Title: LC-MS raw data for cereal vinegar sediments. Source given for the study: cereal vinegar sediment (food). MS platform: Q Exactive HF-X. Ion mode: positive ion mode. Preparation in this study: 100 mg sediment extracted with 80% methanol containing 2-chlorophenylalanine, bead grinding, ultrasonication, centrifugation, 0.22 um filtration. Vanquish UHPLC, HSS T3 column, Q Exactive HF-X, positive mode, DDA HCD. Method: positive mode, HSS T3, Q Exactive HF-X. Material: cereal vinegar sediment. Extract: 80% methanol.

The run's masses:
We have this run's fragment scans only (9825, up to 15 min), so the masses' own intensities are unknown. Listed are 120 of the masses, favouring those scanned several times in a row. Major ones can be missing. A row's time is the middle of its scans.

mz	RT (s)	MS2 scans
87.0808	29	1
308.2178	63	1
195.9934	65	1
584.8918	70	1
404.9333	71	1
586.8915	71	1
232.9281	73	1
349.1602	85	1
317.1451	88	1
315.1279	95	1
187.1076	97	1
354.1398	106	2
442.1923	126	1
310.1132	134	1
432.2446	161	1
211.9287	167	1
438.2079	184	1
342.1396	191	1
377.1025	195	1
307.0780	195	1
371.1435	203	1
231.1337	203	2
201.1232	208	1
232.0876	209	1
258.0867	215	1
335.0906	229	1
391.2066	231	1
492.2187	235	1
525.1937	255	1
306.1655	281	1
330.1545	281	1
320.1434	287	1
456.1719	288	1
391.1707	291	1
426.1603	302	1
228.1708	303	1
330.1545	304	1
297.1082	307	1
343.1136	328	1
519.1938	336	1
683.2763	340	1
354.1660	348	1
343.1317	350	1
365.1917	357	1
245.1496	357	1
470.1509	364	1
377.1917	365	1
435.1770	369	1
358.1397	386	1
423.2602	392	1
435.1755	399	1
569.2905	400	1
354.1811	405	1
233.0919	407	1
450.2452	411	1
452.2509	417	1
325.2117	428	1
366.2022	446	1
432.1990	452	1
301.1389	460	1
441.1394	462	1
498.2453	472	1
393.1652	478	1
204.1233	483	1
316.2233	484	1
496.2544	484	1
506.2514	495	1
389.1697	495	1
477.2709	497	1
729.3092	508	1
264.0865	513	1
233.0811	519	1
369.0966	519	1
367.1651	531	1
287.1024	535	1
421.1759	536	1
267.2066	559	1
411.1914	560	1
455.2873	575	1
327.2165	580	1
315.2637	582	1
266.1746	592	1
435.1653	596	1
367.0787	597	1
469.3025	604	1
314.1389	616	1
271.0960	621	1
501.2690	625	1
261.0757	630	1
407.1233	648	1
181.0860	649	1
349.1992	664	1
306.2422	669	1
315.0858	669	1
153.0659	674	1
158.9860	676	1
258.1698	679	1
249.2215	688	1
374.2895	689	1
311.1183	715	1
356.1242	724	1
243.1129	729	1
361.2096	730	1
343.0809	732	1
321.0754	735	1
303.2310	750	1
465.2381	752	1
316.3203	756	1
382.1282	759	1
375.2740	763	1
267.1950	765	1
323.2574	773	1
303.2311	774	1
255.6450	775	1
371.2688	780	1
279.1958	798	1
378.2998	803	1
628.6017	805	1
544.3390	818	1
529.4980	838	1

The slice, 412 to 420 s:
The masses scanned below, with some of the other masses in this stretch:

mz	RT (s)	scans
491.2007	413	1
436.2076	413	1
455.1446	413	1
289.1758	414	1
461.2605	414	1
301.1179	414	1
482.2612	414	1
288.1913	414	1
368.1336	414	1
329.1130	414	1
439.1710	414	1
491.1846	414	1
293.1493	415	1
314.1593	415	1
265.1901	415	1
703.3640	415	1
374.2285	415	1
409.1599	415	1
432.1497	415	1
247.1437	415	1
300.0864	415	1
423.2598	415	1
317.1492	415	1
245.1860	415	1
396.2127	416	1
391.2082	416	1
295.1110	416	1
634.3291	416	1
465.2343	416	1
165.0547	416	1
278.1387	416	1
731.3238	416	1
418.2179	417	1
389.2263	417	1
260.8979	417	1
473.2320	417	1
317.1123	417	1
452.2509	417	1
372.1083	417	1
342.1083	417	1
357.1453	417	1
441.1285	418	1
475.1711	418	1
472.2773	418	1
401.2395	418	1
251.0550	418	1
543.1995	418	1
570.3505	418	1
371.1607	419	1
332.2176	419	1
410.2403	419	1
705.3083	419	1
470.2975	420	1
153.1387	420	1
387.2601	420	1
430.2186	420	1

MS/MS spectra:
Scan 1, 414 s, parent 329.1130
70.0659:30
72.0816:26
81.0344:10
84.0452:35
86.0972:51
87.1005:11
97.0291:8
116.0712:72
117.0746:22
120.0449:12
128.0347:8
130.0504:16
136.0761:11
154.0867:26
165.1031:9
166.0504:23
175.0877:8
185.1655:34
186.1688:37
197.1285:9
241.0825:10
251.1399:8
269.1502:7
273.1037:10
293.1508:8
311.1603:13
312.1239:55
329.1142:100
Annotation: Ion formula probably C17H17N2O5+. Another ion of the same compound would help confirm this.
Peak assignments: m/z 329.1142 C17H17N2O5+ precursor | m/z 241.0825 C10H13N2O5+ (loss of C7H4) | m/z 175.0877 C10H11N2O+ | m/z 166.0504 C8H8NO3+ | m/z 165.1031 C9H13N2O+ | m/z 154.0867 C8H12NO2+ | m/z 136.0761 C8H10NO+ | m/z 130.0504 C5H8NO3+ | m/z 128.0347 C5H6NO3+ | m/z 120.0449 C7H6NO+ | m/z 116.0712 C5H10NO2+ | m/z 97.0291 C5H5O2+ | m/z 84.0452 C4H6NO+ | m/z 81.0344 C5H5O+ | m/z 72.0816 C4H10N+ | m/z 70.0659 C4H8N+

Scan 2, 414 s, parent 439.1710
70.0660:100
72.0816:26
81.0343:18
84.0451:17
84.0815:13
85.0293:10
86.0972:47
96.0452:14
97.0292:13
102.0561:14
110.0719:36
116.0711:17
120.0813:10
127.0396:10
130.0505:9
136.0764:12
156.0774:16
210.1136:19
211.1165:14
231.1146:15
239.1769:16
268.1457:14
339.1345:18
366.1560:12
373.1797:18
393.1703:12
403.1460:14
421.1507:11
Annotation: By mass alone: 156.0774 C6H10N3O2+, 136.0764 C8H10NO+, 130.0505 C5H8NO3+, 127.0396 C6H7O3+, 120.0813 C8H10N+, 116.0711 C5H10NO2+, 110.0719 C5H8N3+, 97.0292 C5H5O2+, 96.0452 C5H6NO+, 86.0972 C5H12N+, 85.0293 C4H5O2+, 84.0815 C5H10N+, 84.0451 C4H6NO+, 81.0343 C5H5O+, 72.0816 C4H10N+, 70.0660 C4H8N+. Often a marker: 110.0719 (histidine immonium), 86.0972 (leucine or isoleucine immonium), 84.0451 (glutamate or glutamine fragment); isomers are possible. No confident formula. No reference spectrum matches.

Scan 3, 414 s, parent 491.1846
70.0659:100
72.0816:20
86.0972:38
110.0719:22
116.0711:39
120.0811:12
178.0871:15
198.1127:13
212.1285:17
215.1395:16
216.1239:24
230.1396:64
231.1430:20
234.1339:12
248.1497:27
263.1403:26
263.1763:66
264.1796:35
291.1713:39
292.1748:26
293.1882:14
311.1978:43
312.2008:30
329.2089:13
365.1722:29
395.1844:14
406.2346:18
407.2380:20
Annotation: By mass alone: 120.0811 C8H10N+, 116.0711 C5H10NO2+, 110.0719 C5H8N3+, 86.0972 C5H12N+, 72.0816 C4H10N+, 70.0659 C4H8N+. Often a marker: 110.0719 (histidine immonium), 86.0972 (leucine or isoleucine immonium), 70.0659 (proline immonium); isomers are possible. Tentative formulas, best first: C24H31N2O7S+, score 0.32. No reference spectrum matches.

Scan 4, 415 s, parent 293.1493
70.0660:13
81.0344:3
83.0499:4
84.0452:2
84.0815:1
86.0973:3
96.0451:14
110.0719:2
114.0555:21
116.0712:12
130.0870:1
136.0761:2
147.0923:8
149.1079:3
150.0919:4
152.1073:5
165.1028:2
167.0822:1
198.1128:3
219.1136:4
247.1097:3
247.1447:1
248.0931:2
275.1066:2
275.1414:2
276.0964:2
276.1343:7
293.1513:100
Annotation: Ion formula probably C15H21N2O4+. This scan alone may not settle the call.
Peak assignments: m/z 293.1513 C15H21N2O4+ precursor | m/z 248.0931 C13H14NO4+ (loss of C2H7N) | m/z 247.1447 C14H19N2O2+ (loss of CH2O2) | m/z 247.1097 C13H15N2O3+ (loss of C2H6O) | m/z 219.1136 C12H15N2O2+ (loss of C3H6O2) | m/z 198.1128 C10H16NO3+ (loss of C5H5NO) | m/z 167.0822 C8H11N2O2+ | m/z 165.1028 C9H13N2O+ | m/z 152.1073 C9H14NO+ | m/z 150.0919 C9H12NO+ | m/z 149.1079 C9H13N2+ | m/z 147.0923 C9H11N2+ | m/z 136.0761 C8H10NO+ | m/z 130.0870 C6H12NO2+ | m/z 116.0712 C5H10NO2+ | m/z 114.0555 C5H8NO2+ | m/z 96.0451 C5H6NO+ | m/z 86.0973 C5H12N+ | m/z 84.0815 C5H10N+ | m/z 84.0452 C4H6NO+ | m/z 83.0499 C5H7O+ | m/z 81.0344 C5H5O+ | m/z 70.0660 C4H8N+

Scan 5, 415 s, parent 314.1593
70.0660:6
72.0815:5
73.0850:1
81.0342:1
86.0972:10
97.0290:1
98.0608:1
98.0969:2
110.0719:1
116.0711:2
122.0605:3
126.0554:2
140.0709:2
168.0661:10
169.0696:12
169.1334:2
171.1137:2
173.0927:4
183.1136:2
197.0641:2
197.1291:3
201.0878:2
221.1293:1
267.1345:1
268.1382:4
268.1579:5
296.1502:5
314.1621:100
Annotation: Ion formula probably C15H24NO6+. This spectrum alone may not be enough to confirm it.
Peak assignments: m/z 314.1621 C15H24NO6+ precursor | m/z 296.1502 C15H22NO5+ (loss of H2O) | m/z 168.0661 C8H10NO3+ | m/z 140.0709 C7H10NO2+ | m/z 126.0554 C6H8NO2+ | m/z 122.0605 C7H8NO+ | m/z 116.0711 C5H10NO2+ | m/z 98.0969 C6H12N+ | m/z 98.0608 C5H8NO+ | m/z 97.0290 C5H5O2+ | m/z 86.0972 C5H12N+ | m/z 81.0342 C5H5O+ | m/z 72.0815 C4H10N+ | m/z 70.0660 C4H8N+

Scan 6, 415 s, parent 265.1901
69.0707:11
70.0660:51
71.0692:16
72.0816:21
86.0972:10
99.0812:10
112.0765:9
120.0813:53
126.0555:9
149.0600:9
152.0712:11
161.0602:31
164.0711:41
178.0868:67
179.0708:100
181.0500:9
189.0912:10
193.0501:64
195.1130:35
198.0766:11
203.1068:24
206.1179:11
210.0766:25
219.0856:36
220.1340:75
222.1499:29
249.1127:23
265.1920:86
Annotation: Precursor loses C2H7N to 220.1340, C3H9N to 206.1179. By mass alone: 152.0712 C8H10NO2+, 126.0555 C6H8NO2+, 120.0813 C8H10N+, 112.0765 C6H10NO+, 99.0812 C6H11O+, 86.0972 C5H12N+, 72.0816 C4H10N+, 70.0660 C4H8N+, 69.0707 C5H9+. Often a marker: 120.0813 (phenylalanine immonium), 70.0660 (proline immonium); isomers are possible. No confident formula. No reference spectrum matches.

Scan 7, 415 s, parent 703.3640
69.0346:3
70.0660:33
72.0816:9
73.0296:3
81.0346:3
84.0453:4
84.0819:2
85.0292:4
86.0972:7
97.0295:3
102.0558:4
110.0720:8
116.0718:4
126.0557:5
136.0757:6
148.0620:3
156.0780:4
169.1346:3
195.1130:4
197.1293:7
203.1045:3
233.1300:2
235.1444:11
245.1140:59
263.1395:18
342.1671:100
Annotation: By mass alone: 110.0720 C5H8N3+, 86.0972 C5H12N+, 72.0816 C4H10N+, 70.0660 C4H8N+. Often a marker: 70.0660 (proline immonium); isomers are possible. No confident formula. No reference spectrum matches.

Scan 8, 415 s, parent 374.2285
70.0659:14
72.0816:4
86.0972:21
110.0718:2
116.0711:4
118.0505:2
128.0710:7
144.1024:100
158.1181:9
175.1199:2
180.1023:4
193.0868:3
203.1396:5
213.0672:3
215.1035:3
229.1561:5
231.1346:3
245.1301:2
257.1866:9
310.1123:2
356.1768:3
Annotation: Ion formula probably C17H32N3O6+.
Peak assignments: m/z 257.1866 C13H25N2O3+ | m/z 229.1561 C11H21N2O3+ | m/z 203.1396 C9H19N2O3+ | m/z 158.1181 C8H16NO2+ | m/z 144.1024 C7H14NO2+ | m/z 128.0710 C6H10NO2+ | m/z 86.0972 C5H12N+ | m/z 70.0659 C4H8N+

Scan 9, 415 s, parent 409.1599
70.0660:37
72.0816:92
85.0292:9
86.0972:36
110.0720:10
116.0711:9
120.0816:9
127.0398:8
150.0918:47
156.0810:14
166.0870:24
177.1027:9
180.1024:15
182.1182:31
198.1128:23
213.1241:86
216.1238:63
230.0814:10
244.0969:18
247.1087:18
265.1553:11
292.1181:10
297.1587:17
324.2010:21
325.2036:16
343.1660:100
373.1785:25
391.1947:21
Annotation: Ion formula C19H25N2O8+; adduct and structure open. Another ion of the same compound would help confirm this.
Peak assignments: m/z 297.1587 C15H23NO5+• | m/z 265.1553 C14H21N2O3+ | m/z 247.1087 C13H15N2O3+ | m/z 244.0969 C14H14NO3+ | m/z 230.0814 C13H12NO3+ | m/z 216.1238 C10H18NO4+ | m/z 213.1241 C10H17N2O3+ | m/z 198.1128 C10H16NO3+ | m/z 182.1182 C10H16NO2+ | m/z 180.1024 C10H14NO2+ | m/z 177.1027 C10H13N2O+ | m/z 166.0870 C9H12NO2+ | m/z 156.0810 C11H10N+ | m/z 150.0918 C9H12NO+ | m/z 127.0398 C6H7O3+ | m/z 120.0816 C8H10N+ | m/z 116.0711 C5H10NO2+ | m/z 86.0972 C5H12N+ | m/z 85.0292 C4H5O2+ | m/z 72.0816 C4H10N+ | m/z 70.0660 C4H8N+

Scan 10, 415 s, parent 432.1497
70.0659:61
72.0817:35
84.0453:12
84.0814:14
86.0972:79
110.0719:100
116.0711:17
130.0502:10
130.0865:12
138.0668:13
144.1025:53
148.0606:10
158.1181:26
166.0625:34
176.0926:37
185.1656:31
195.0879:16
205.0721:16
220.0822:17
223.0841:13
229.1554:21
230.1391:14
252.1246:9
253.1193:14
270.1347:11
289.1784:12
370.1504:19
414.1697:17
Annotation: By mass alone: 158.1181 C8H16NO2+, 144.1025 C7H14NO2+, 138.0668 C6H8N3O+, 130.0865 C6H12NO2+, 130.0502 C5H8NO3+, 116.0711 C5H10NO2+, 110.0719 C5H8N3+, 86.0972 C5H12N+, 84.0814 C5H10N+, 84.0453 C4H6NO+, 72.0817 C4H10N+, 70.0659 C4H8N+. Often a marker: 110.0719 (histidine immonium), 86.0972 (leucine or isoleucine immonium), 70.0659 (proline immonium); isomers are possible. No confident formula. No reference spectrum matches.

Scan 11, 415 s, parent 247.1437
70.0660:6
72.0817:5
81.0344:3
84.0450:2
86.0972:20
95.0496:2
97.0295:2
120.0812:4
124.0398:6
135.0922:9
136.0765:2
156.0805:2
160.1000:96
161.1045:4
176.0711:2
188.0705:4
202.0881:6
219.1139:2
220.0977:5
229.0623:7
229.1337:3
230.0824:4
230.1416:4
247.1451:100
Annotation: Ion formula probably C14H19N2O2+.
Peak assignments: m/z 247.1451 C14H19N2O2+ precursor | m/z 202.0881 C12H12NO2+ (loss of C2H7N) | m/z 160.1000 C10H12N2+• | m/z 135.0922 C8H11N2+ | m/z 124.0398 C6H6NO2+ | m/z 86.0972 C5H12N+ | m/z 72.0817 C4H10N+ | m/z 70.0660 C4H8N+

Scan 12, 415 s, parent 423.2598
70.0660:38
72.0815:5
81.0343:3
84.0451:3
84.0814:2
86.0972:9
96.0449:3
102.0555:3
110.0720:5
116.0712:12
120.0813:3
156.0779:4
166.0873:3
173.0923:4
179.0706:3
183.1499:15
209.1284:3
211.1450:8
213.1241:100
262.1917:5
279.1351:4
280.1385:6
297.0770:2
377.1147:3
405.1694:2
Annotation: Likely formula C21H34N4O5 ([M+H]+, ion C21H35N4O5+). Class: Polypeptides.
Peak assignments: m/z 262.1917 C15H24N3O+ | m/z 213.1241 C10H17N2O3+ | m/z 211.1450 C11H19N2O2+ | m/z 183.1499 C10H19N2O+ | m/z 116.0712 C5H10NO2+ | m/z 110.0720 C5H8N3+ | m/z 86.0972 C5H12N+ | m/z 72.0815 C4H10N+ | m/z 70.0660 C4H8N+

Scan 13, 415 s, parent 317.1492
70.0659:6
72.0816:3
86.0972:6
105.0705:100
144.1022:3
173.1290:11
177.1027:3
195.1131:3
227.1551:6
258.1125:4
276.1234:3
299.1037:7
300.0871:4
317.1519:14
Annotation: Likely formula C17H20N2O4 ([M+H]+, ion C17H21N2O4+).
Peak assignments: m/z 317.1519 C17H21N2O4+ precursor | m/z 227.1551 C15H19N2+ (loss of C2H2O4) | m/z 105.0705 C8H9+ | m/z 86.0972 C5H12N+ | m/z 70.0659 C4H8N+

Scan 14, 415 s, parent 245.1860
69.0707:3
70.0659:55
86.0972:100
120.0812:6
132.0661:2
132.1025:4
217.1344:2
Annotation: Ion formula C12H25N2O3+; adduct and structure open. Class: Carboxylic acids and derivatives.
Peak assignments: m/z 120.0812 C8H10N+ | m/z 86.0972 C5H12N+ | m/z 70.0659 C4H8N+

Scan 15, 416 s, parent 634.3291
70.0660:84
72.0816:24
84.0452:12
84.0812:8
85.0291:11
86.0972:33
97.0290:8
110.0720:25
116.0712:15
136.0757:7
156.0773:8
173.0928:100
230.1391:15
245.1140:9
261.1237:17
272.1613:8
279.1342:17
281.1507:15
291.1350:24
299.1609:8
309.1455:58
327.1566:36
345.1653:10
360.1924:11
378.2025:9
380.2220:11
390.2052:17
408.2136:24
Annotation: By mass alone: 173.0928 C7H13N2O3+, 156.0773 C6H10N3O2+, 116.0712 C5H10NO2+, 110.0720 C5H8N3+, 97.0290 C5H5O2+, 86.0972 C5H12N+, 85.0291 C4H5O2+, 84.0812 C5H10N+, 84.0452 C4H6NO+, 72.0816 C4H10N+, 70.0660 C4H8N+. Often a marker: 110.0720 (histidine immonium), 86.0972 (leucine or isoleucine immonium), 70.0660 (proline immonium); isomers are possible. Tentative formulas, best first: C27H48N5O12+, score 0.08. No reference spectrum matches.

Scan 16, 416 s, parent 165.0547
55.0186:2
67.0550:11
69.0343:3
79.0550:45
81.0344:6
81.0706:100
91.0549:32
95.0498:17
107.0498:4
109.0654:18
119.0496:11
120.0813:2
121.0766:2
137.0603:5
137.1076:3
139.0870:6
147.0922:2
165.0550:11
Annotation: Ion formula C9H9O3+; adduct and structure open.
Peak assignments: m/z 165.0550 C9H9O3+ precursor | m/z 137.0603 C8H9O2+ (loss of CO) | m/z 119.0496 C8H7O+ (loss of CH2O2) | m/z 109.0654 C7H9O+ (loss of C2O2) | m/z 95.0498 C6H7O+ (loss of C3H2O2) | m/z 91.0549 C7H7+ (loss of C2H2O3) | m/z 81.0706 C6H9+ (loss of C3O3) | m/z 81.0344 C5H5O+ (loss of C4H4O2) | m/z 79.0550 C6H7+ (loss of C3H2O3) | m/z 67.0550 C5H7+ (loss of C4H2O3)

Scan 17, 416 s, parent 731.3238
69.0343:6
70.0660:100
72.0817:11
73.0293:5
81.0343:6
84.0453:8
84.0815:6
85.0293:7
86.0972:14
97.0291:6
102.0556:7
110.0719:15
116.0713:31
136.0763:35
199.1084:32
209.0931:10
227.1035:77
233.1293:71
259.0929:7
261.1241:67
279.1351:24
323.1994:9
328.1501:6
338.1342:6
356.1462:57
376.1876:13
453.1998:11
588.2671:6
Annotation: Likely formula C34H46N6O12 ([M+H]+, ion C34H47N6O12+). Class: Polypeptides.
Peak assignments: m/z 376.1876 C19H26N3O5+ | m/z 323.1994 C18H23N6+ | m/z 279.1351 C14H19N2O4+ | m/z 261.1241 C14H17N2O3+ | m/z 259.0929 C10H15N2O6+ | m/z 233.1293 C13H17N2O2+ | m/z 227.1035 C10H15N2O4+ | m/z 209.0931 C10H13N2O3+ | m/z 199.1084 C9H15N2O3+ | m/z 136.0763 C8H10NO+ | m/z 116.0713 C5H10NO2+ | m/z 110.0719 C5H8N3+ | m/z 102.0556 C4H8NO2+ | m/z 97.0291 C5H5O2+ | m/z 86.0972 C5H12N+ | m/z 85.0293 C4H5O2+ | m/z 84.0815 C5H10N+ | m/z 84.0453 C4H6NO+ | m/z 81.0343 C5H5O+ | m/z 73.0293 C3H5O2+ | m/z 72.0817 C4H10N+ | m/z 70.0660 C4H8N+ | m/z 69.0343 C4H5O+

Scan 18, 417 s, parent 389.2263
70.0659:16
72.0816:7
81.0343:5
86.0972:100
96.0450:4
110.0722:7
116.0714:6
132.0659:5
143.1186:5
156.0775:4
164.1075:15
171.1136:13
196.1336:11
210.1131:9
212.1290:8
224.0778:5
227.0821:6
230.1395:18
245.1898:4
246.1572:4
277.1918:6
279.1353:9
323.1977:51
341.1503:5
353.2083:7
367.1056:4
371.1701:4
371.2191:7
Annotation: Ion formula C18H33N2O7+; adduct and structure open. Class: Carboxylic acids and derivatives.
Peak assignments: m/z 371.2191 C18H31N2O6+ (loss of H2O) | m/z 353.2083 C18H29N2O5+ (loss of 2 H2O) | m/z 323.1977 C17H27N2O4+ | m/z 277.1918 C16H25N2O2+ | m/z 230.1395 C11H20NO4+ | m/z 224.0778 C7H14NO7+ | m/z 212.1290 C11H18NO3+ | m/z 210.1131 C11H16NO3+ | m/z 196.1336 C11H18NO2+ | m/z 171.1136 C8H15N2O2+ | m/z 164.1075 C10H14NO+ | m/z 143.1186 C7H15N2O+ | m/z 132.0659 C5H10NO3+ | m/z 116.0714 C5H10NO2+ | m/z 86.0972 C5H12N+ | m/z 81.0343 C5H5O+ | m/z 72.0816 C4H10N+ | m/z 70.0659 C4H8N+

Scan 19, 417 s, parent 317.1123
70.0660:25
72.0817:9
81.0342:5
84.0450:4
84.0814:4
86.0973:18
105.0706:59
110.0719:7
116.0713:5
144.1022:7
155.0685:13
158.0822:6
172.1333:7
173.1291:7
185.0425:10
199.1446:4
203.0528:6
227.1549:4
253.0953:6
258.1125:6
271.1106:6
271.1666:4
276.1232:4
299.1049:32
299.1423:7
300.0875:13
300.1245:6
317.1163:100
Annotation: Best formula C16H16N2O5 as [M+H]+; not identified further.
Peak assignments: m/z 317.1163 C16H17N2O5+ precursor | m/z 300.0875 C16H14NO5+ (loss of NH3) | m/z 299.1049 C16H15N2O4+ (loss of H2O) | m/z 253.0953 C12H15NO5+• | m/z 158.0822 C7H12NO3+ | m/z 116.0713 C5H10NO2+ | m/z 105.0706 C8H9+ | m/z 84.0814 C5H10N+ | m/z 84.0450 C4H6NO+ | m/z 81.0342 C5H5O+ | m/z 72.0817 C4H10N+ | m/z 70.0660 C4H8N+

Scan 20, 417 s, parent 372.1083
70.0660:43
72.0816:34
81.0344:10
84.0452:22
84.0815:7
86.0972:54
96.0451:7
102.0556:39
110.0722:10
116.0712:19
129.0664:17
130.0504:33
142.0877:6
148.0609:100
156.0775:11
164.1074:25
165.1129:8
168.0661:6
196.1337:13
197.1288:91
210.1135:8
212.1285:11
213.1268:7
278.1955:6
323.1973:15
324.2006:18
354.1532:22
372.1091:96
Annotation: By mass alone: 168.0661 C8H10NO3+, 164.1074 C10H14NO+, 156.0775 C6H10N3O2+, 130.0504 C5H8NO3+, 129.0664 C5H9N2O2+, 116.0712 C5H10NO2+, 102.0556 C4H8NO2+, 96.0451 C5H6NO+, 86.0972 C5H12N+, 84.0815 C5H10N+, 84.0452 C4H6NO+, 81.0344 C5H5O+, 72.0816 C4H10N+, 70.0660 C4H8N+. Often a marker: 86.0972 (leucine or isoleucine immonium), 84.0452 (glutamate or glutamine fragment), 70.0660 (proline immonium); isomers are possible. No confident formula. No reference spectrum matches.

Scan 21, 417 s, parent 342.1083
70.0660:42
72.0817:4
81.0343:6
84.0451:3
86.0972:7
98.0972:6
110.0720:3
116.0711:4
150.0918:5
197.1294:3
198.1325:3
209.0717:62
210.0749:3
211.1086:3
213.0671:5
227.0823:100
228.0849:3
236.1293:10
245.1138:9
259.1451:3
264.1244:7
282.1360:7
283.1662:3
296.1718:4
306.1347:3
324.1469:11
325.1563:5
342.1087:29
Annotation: Formula C17H15N3O5 ([M+H]+), rings plus double bonds: 12. No structure assigned.
Peak assignments: m/z 342.1087 C17H16N3O5+ precursor | m/z 227.0823 C13H11N2O2+ | m/z 213.0671 C12H9N2O2+ | m/z 209.0717 C13H9N2O+ | m/z 150.0918 C9H12NO+ | m/z 116.0711 C5H10NO2+ | m/z 81.0343 C5H5O+ | m/z 70.0660 C4H8N+

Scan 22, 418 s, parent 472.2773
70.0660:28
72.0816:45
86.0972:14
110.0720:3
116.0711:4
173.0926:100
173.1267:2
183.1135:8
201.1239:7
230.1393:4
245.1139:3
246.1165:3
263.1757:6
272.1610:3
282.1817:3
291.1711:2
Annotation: Likely formula C21H37N5O7 ([M+H]+, ion C21H38N5O7+). Class: Polypeptides.
Chance of each structure for C21H37N5O7 [M+H]+: CC(C)C(NC(=O)C(N)C(C)O)C(=O)NC(C(=O)N1CCCC1C(=O)NCC(=O)O)C(C)C: 0.06 | CC(C)C(N)C(=O)NC(C(=O)NC(C(=O)N1CCCC1C(=O)NCC(=O)O)C(C)C)C(C)O (in silico): 0.05 | CCC(C)C(N)C(=O)NC(CO)C(=O)NC(C(=O)N1CCCC1C(=O)NCC(=O)O)C(C)C (in silico): 0.04 | something else: 0.85
Peak assignments: m/z 263.1757 C15H23N2O2+ | m/z 201.1239 C9H17N2O3+ | m/z 183.1135 C9H15N2O2+ | m/z 173.0926 C7H13N2O3+ | m/z 116.0711 C5H10NO2+ | m/z 86.0972 C5H12N+ | m/z 72.0816 C4H10N+ | m/z 70.0660 C4H8N+

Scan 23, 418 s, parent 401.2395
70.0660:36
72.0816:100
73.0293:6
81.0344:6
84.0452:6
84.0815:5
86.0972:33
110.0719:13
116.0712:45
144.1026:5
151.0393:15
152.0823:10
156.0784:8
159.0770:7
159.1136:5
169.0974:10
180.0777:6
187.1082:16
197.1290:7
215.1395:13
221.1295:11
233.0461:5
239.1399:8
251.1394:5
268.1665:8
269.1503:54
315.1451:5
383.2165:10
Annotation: Likely formula C18H32N4O6 ([M+H]+, ion C18H33N4O6+).
Peak assignments: m/z 269.1503 C13H21N2O4+ | m/z 268.1665 C13H22N3O3+ | m/z 251.1394 C13H19N2O3+ | m/z 239.1399 C12H19N2O3+ | m/z 221.1295 C12H17N2O2+ | m/z 215.1395 C10H19N2O3+ | m/z 197.1290 C10H17N2O2+ | m/z 187.1082 C8H15N2O3+ | m/z 180.0777 C8H10N3O2+ | m/z 169.0974 C8H13N2O2+ | m/z 159.1136 C7H15N2O2+ | m/z 159.0770 C6H11N2O3+ | m/z 152.0823 C7H10N3O+ | m/z 151.0393 C8H7O3+ | m/z 144.1026 C7H14NO2+ | m/z 116.0712 C5H10NO2+ | m/z 110.0719 C5H8N3+ | m/z 86.0972 C5H12N+ | m/z 84.0815 C5H10N+ | m/z 84.0452 C4H6NO+ | m/z 81.0344 C5H5O+ | m/z 73.0293 C3H5O2+ | m/z 72.0816 C4H10N+ | m/z 70.0660 C4H8N+

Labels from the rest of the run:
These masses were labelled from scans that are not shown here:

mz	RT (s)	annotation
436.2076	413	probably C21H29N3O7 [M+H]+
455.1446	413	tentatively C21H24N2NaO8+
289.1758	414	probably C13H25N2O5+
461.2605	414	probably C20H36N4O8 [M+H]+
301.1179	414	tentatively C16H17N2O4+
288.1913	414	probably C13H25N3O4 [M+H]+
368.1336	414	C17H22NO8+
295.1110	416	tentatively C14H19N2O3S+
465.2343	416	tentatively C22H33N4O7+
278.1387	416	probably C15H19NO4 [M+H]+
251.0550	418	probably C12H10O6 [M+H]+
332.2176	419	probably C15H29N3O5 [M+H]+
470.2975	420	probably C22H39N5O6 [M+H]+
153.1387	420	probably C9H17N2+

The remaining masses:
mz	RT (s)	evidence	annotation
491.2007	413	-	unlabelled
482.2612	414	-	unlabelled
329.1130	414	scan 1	tentatively C17H17N2O5+
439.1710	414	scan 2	unlabelled
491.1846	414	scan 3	unlabelled
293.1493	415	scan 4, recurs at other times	tentatively C15H21N2O4+ (perhaps background, or a peak's tail)
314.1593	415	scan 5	tentatively C15H24NO6+
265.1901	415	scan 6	unlabelled
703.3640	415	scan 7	unlabelled
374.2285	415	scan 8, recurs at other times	tentatively C17H32N3O6+ (perhaps background, or a peak's tail)
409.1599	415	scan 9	probably C19H25N2O8+
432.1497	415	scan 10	unlabelled
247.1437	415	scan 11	tentatively C14H19N2O2+
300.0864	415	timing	probably [M+H-NH3]+ of the molecule that gives 317.1123 (C16H16N2O5)
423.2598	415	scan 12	probably C21H34N4O5 [M+H]+
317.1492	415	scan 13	probably C17H20N2O4 [M+H]+
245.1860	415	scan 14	C12H25N2O3+
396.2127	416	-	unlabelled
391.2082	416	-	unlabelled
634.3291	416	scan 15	unlabelled
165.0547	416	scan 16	C9H9O3+
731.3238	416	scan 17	probably C34H46N6O12 [M+H]+
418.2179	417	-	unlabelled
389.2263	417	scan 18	C18H33N2O7+
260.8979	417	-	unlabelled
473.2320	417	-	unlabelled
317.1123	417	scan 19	probably C16H16N2O5 [M+H]+
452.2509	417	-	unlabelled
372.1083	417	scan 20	unlabelled
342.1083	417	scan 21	probably C17H15N3O5 [M+H]+
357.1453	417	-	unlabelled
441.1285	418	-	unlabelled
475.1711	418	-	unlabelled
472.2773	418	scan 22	probably C21H37N5O7 [M+H]+
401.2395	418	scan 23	probably C18H32N4O6 [M+H]+
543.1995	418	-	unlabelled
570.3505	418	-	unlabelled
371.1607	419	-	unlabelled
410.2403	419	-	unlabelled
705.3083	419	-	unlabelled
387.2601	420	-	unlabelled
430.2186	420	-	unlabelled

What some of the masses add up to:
- At 417 s, 2 masses probably come from one molecule, C16H16N2O5: 317.1123 [M+H]+ and 300.0864 [M+H-NH3]+.